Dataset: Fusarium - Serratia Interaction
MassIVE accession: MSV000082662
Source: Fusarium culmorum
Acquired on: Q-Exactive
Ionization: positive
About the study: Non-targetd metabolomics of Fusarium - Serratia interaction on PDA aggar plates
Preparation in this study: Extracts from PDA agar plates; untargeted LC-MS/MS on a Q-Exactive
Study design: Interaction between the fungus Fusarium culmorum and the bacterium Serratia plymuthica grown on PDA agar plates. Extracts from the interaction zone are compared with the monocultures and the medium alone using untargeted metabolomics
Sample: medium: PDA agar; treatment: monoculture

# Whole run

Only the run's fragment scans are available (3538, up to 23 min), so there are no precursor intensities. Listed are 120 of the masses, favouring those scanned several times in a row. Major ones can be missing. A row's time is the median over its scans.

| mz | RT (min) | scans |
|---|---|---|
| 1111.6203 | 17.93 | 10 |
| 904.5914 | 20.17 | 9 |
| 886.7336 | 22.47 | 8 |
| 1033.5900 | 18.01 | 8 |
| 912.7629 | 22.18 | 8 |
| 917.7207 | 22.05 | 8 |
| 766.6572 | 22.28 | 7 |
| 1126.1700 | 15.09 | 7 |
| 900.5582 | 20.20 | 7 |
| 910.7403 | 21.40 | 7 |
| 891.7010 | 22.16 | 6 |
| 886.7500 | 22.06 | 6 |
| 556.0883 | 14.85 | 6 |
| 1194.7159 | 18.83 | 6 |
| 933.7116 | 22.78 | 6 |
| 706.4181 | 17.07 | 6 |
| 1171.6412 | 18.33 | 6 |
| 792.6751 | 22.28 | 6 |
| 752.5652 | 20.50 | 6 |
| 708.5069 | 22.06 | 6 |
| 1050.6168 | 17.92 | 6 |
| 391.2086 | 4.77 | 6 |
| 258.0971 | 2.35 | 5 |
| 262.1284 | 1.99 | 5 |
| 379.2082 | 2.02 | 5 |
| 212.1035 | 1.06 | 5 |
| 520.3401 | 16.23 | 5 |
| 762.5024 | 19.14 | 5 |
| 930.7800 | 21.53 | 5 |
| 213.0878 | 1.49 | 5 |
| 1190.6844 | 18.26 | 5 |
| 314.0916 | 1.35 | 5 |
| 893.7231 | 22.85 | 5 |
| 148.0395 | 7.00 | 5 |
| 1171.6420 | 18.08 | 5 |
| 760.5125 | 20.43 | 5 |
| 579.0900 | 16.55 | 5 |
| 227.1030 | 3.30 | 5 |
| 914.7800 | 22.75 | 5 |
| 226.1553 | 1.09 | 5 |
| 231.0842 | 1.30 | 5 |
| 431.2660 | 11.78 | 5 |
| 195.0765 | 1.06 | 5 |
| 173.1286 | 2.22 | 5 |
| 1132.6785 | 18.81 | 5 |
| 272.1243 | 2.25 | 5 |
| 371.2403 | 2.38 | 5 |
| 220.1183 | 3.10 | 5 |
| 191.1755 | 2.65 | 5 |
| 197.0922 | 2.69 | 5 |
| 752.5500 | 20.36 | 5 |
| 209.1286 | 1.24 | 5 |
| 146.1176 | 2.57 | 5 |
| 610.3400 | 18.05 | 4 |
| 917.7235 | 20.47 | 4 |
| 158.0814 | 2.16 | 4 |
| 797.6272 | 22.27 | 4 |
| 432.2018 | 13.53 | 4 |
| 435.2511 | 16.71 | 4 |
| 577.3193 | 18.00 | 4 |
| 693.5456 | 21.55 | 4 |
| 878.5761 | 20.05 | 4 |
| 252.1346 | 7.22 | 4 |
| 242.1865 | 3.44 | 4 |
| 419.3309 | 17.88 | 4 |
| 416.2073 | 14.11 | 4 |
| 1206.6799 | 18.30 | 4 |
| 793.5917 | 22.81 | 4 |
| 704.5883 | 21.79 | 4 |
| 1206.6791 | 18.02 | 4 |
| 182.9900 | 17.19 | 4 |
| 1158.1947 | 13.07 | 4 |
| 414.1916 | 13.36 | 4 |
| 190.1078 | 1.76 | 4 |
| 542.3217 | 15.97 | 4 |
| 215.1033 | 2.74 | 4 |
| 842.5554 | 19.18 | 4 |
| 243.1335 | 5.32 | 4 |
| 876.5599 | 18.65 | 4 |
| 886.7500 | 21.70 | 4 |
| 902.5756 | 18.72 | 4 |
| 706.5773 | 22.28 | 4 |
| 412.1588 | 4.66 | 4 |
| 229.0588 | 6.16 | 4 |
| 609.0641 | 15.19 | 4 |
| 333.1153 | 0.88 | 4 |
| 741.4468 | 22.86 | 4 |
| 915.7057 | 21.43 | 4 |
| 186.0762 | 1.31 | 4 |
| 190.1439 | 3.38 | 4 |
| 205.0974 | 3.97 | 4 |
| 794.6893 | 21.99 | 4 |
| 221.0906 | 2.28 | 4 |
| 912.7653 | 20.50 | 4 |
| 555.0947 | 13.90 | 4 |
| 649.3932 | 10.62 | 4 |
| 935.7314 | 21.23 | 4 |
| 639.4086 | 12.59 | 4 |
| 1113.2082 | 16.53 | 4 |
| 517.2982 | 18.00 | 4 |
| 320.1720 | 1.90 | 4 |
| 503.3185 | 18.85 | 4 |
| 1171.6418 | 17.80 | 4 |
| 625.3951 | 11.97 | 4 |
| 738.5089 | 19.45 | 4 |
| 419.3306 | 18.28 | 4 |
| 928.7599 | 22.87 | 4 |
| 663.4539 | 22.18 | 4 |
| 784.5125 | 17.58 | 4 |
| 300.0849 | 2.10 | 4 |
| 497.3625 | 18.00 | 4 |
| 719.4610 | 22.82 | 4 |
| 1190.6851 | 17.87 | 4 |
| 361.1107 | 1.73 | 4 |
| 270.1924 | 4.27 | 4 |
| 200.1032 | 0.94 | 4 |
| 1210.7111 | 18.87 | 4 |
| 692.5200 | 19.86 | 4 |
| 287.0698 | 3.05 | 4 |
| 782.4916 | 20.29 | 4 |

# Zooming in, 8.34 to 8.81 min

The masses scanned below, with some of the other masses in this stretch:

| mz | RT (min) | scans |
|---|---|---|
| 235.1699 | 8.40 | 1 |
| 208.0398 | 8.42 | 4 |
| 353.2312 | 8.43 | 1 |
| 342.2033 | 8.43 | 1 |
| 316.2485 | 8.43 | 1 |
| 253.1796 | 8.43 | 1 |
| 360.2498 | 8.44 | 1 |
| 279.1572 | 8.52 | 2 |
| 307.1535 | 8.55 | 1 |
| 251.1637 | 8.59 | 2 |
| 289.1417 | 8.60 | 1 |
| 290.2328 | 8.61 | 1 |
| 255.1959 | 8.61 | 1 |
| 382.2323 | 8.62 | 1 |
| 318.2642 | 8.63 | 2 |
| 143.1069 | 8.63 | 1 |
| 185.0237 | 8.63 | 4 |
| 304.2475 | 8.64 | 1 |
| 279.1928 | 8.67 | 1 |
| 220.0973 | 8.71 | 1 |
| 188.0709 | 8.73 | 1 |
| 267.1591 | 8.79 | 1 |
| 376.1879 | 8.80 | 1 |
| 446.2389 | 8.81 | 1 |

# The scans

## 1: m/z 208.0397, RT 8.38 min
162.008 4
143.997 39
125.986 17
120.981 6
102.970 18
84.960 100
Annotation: Reads as calcium adduct ion (CaC7H10N3O2+). Estimated probability 0.80.

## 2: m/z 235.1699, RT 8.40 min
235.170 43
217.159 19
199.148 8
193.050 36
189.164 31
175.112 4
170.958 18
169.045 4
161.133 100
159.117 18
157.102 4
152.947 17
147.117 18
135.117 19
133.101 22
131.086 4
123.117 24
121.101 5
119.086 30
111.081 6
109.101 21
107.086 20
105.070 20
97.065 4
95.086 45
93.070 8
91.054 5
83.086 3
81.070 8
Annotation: Ion formula C15H23O2+; adduct and structure open. Estimated probability 1.00.
Peaks: m/z 235.170 precursor; m/z 217.159 C15H21O+ loss of H2O; m/z 199.148 C15H19+ loss of 2 H2O; m/z 189.164 C14H21+ loss of CH2O2; m/z 161.133 C12H17+ loss of C3H6O2; m/z 159.117 C12H15+ loss of C3H8O2; m/z 157.102 C12H13+; m/z 147.117 C11H15+ loss of C4H8O2; m/z 135.117 C10H15+ loss of C5H8O2; m/z 133.101 C10H13+ loss of C5H10O2; m/z 123.117 C9H15+ loss of C6H8O2; m/z 121.101 C9H13+ loss of C6H10O2; m/z 119.086 C9H11+ loss of C6H12O2; m/z 111.081 C7H11O+ loss of C8H12O; m/z 109.101 C8H13+ loss of C7H10O2; m/z 107.086 C8H11+ loss of C7H12O2; m/z 105.070 C8H9+ loss of C7H14O2; m/z 97.065 C6H9O+ loss of C9H14O; m/z 95.086 C7H11+ loss of C8H12O2; m/z 93.070 C7H9+ loss of C8H14O2; m/z 91.054 C7H7+ loss of C8H16O2; m/z 81.070 C6H9+ loss of C9H14O2

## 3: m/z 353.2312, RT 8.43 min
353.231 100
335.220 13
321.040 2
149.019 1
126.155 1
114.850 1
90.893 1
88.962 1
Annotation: Formula candidates: C20H33O5+ 0.75. The first would be C20H32O5 as [M+H]+. Losses from the precursor: H2O to 335.220.

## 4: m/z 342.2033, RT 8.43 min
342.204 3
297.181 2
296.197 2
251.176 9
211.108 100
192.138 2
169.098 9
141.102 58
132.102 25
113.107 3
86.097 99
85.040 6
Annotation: Tentative composition C16H28N3O5+. Estimated probability 0.82.
Peaks: m/z 342.204 precursor; m/z 251.176 C14H23N2O2+ loss of C2H5NO3; m/z 211.108 C10H15N2O3+ loss of C6H13NO2; m/z 169.098 C8H13N2O2+ loss of C8H15NO3; m/z 141.102 C7H13N2O+; m/z 132.102 C6H14NO2+; m/z 86.097 C5H12N+; m/z 85.040 C3H5N2O+

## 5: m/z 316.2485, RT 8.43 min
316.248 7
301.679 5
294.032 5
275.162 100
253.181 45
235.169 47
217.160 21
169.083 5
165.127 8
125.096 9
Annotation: Likely formula C17H30O4 ([M+NH4]+, ion C17H34NO4+). Estimated probability 0.85.
Peaks: m/z 316.248 precursor; m/z 253.181 C15H25O3+; m/z 235.169 C15H23O2+; m/z 217.160 C15H21O+; m/z 165.127 C11H17O+; m/z 125.096 C8H13O+ loss of C9H21NO3

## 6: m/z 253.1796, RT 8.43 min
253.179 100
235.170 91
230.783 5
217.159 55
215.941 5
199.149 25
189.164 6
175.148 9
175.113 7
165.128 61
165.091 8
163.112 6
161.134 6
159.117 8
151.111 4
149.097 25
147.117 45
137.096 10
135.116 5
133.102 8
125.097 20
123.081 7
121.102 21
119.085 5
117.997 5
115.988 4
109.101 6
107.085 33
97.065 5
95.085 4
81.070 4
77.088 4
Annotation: Ion formula C15H25O3+; adduct and structure open. Estimated probability 1.00.
Peaks: m/z 253.179 precursor; m/z 235.170 C15H23O2+ loss of H2O; m/z 217.159 C15H21O+ loss of 2 H2O; m/z 199.149 C15H19+ loss of 3 H2O; m/z 189.164 C14H21+ loss of CH2O2 + H2O; m/z 175.148 C13H19+ loss of C2H6O3; m/z 175.113 C12H15O+; m/z 165.128 C11H17O+ loss of C4H8O2; m/z 165.091 C10H13O2+ loss of C5H12O; m/z 163.112 C11H15O+ loss of C4H10O2; m/z 159.117 C12H15+; m/z 151.111 C10H15O+ loss of C5H10O2; m/z 149.097 C10H13O+ loss of C5H12O2; m/z 147.117 C11H15+ loss of C4H10O3; m/z 137.096 C9H13O+ loss of C6H12O2; m/z 133.102 C10H13+ loss of C5H12O3; m/z 125.097 C8H13O+ loss of C7H12O2; m/z 123.081 C8H11O+ loss of C7H14O2; m/z 121.102 C9H13+ loss of C6H12O3; m/z 119.085 C9H11+ loss of C6H14O3; m/z 109.101 C8H13+ loss of C7H12O3; m/z 107.085 C8H11+ loss of C7H14O3; m/z 97.065 C6H9O+ loss of C9H16O2; m/z 95.085 C7H11+ loss of C8H14O3; m/z 81.070 C6H9+ loss of C9H16O3

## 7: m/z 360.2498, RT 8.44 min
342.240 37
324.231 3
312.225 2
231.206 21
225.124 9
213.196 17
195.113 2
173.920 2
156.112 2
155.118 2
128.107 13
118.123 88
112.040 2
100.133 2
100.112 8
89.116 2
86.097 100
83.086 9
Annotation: Likely formula C17H33N3O5 ([M+H]+, ion C17H34N3O5+). Estimated probability 0.99.
Peaks: m/z 342.240 C17H32N3O4+ loss of H2O; m/z 231.206 C12H27N2O2+ loss of C5H7NO3; m/z 213.196 C12H25N2O+ loss of C5H9NO4; m/z 128.107 C7H14NO+; m/z 118.123 C6H16NO+; m/z 100.112 C6H14N+; m/z 86.097 C5H12N+; m/z 83.086 C6H11+

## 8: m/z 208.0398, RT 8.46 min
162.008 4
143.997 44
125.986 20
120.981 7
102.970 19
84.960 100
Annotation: Reads as calcium adduct ion (CaC7H10N3O2+). Estimated probability 0.80.

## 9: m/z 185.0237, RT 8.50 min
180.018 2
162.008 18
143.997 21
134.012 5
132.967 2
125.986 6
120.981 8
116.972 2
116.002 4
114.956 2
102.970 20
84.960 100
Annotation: Reads as calcium adduct ion (CaC5H9N2O3+). Estimated probability 0.93.

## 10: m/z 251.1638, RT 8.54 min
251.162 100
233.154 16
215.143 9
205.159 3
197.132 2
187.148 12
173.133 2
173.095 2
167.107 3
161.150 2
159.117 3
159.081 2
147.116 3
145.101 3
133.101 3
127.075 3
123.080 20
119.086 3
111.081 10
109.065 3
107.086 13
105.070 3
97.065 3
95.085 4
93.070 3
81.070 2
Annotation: Formula C15H22O3, ion [M+H]+. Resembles 6,7-bis(hydroxymethyl)-4,9a-dimethyl-2,7,8,9-tetrahydro-1H-benzo[7]annulen-3-one (C12(C)CCC(=O)C(C)=C1C=C(CO)C(CO)CC2) but not peak for peak; possibly an isomer.
Peaks: m/z 251.162 precursor; m/z 233.154 C15H21O2+ loss of H2O; m/z 215.143 C15H19O+ loss of 2 H2O; m/z 205.159 C14H21O+ loss of CH2O2; m/z 197.132 C15H17+ loss of 3 H2O; m/z 187.148 C14H19+ loss of CH2O2 + H2O; m/z 173.133 C13H17+ loss of C2H6O3; m/z 173.095 C12H13O+; m/z 159.117 C12H15+ loss of C3H8O3; m/z 147.116 C11H15+ loss of C4H8O3; m/z 145.101 C11H13+ loss of C4H10O3; m/z 133.101 C10H13+ loss of C5H10O3; m/z 123.080 C8H11O+ loss of C7H12O2; m/z 119.086 C9H11+ loss of C6H12O3; m/z 111.081 C7H11O+ loss of C8H12O2; m/z 109.065 C7H9O+ loss of C8H14O2; m/z 107.086 C8H11+ loss of C7H12O3; m/z 105.070 C8H9+ loss of C7H14O3; m/z 97.065 C6H9O+ loss of C9H14O2; m/z 95.085 C7H11+ loss of C8H12O3; m/z 93.070 C7H9+ loss of C8H14O3; m/z 81.070 C6H9+ loss of C9H14O3

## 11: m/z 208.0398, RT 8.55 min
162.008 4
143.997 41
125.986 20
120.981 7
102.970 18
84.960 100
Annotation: Reads as calcium adduct ion (CaC7H10N3O2+). Estimated probability 0.80.

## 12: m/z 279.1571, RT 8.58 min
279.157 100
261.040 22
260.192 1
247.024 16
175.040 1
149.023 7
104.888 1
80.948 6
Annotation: Tentative composition C14H24NaO4+. Another ion of the same compound would help confirm this.

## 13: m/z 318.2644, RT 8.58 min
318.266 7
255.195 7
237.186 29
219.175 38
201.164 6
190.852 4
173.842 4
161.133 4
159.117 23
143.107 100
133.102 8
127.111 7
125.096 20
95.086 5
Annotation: Tentative composition C17H36NO4+. Estimated probability 0.70.
Peaks: m/z 318.266 precursor; m/z 255.195 C15H27O3+; m/z 237.186 C15H25O2+; m/z 219.175 C15H23O+; m/z 201.164 C15H21+; m/z 161.133 C12H17+; m/z 159.117 C12H15+; m/z 143.107 C8H15O2+ loss of C9H21NO2; m/z 133.102 C10H13+; m/z 127.111 C8H15O+ loss of C9H21NO3; m/z 125.096 C8H13O+; m/z 95.086 C7H11+

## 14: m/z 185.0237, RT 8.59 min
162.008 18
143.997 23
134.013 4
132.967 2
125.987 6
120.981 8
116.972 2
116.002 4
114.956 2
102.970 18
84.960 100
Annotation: Reads as calcium adduct ion (CaC5H9N2O3+). Estimated probability 0.93.

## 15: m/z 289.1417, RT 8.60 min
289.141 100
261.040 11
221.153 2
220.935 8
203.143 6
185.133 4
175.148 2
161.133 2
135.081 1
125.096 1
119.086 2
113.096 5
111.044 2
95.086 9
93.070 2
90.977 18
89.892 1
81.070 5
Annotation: Tentative composition C15H22NaO4+. Another ion of the same compound would help confirm this.

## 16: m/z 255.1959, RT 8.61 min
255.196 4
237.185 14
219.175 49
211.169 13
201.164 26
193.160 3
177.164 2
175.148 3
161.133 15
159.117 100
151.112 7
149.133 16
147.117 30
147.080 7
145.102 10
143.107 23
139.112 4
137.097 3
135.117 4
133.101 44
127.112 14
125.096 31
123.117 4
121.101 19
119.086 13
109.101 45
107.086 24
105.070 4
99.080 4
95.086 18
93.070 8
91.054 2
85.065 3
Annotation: Ion formula C15H27O3+; adduct and structure open. Estimated probability 1.00.
Peaks: m/z 255.196 precursor; m/z 237.185 C15H25O2+ loss of H2O; m/z 219.175 C15H23O+ loss of 2 H2O; m/z 211.169 C13H23O2+ loss of C2H4O; m/z 201.164 C15H21+ loss of 3 H2O; m/z 161.133 C12H17+; m/z 159.117 C12H15+; m/z 151.112 C10H15O+ loss of C5H12O2; m/z 149.133 C11H17+ loss of C4H10O3; m/z 143.107 C8H15O2+ loss of C7H12O; m/z 139.112 C9H15O+ loss of C6H12O2; m/z 135.117 C10H15+ loss of C5H12O3; m/z 133.101 C10H13+; m/z 127.112 C8H15O+ loss of C7H12O2; m/z 125.096 C8H13O+ loss of C7H14O2; m/z 123.117 C9H15+ loss of C6H12O3; m/z 121.101 C9H13+ loss of C6H14O3; m/z 119.086 C9H11+; m/z 109.101 C8H13+ loss of C7H14O3; m/z 107.086 C8H11+ loss of C7H16O3; m/z 99.080 C6H11O+ loss of C9H16O2; m/z 95.086 C7H11+ loss of C8H16O3; m/z 93.070 C7H9+ loss of C8H18O3

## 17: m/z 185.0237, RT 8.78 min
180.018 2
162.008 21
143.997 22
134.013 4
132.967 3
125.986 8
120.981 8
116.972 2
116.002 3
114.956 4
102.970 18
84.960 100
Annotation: Reads as calcium adduct ion (CaC5H9N2O3+). Estimated probability 0.93.

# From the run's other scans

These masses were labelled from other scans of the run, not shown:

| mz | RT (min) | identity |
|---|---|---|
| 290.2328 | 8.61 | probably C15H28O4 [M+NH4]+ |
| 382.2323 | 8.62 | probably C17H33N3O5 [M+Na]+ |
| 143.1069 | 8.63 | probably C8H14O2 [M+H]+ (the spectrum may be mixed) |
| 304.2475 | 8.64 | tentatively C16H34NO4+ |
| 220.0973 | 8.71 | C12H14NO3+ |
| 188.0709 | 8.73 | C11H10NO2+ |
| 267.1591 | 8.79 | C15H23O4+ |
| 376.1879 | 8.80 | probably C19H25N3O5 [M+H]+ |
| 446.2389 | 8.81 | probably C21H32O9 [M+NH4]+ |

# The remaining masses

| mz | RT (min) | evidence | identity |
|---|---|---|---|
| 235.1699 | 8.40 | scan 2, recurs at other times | C15H23O2+ (perhaps background, or a peak's tail) |
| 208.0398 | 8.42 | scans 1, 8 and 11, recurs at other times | probably a calcium adduct ion (perhaps background, or a peak's tail) |
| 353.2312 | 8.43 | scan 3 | unknown |
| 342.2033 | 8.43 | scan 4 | tentatively C16H28N3O5+ |
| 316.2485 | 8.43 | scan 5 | probably C17H30O4 [M+NH4]+ |
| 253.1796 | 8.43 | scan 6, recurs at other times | C15H25O3+ (perhaps background, or a peak's tail) |
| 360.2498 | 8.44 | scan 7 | probably C17H33N3O5 [M+H]+ |
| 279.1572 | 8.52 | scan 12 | tentatively C14H24NaO4+ |
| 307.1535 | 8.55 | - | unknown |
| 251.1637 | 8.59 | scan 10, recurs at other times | tentatively 6,7-bis(hydroxymethyl)-4,9a-dimethyl-2,7,8,9-tetrahydro-1H-benzo[7]annulen-3-one or an isomer, C15H22O3 [M+H]+ (perhaps background, or a peak's tail) |
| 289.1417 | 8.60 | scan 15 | tentatively C15H22NaO4+ |
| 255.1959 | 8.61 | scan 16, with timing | probably [M+H-H2O]+ of the molecule that gives 290.2328 (C15H28O4) |
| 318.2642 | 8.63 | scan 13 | tentatively C17H36NO4+ |
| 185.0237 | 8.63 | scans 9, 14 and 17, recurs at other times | probably a calcium adduct ion (perhaps background, or a peak's tail) |
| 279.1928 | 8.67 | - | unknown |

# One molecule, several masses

- At 8.61 min, 2 masses probably come from one molecule, C15H28O4: 290.2328 [M+NH4]+ and 255.1959 [M+H-H2O]+.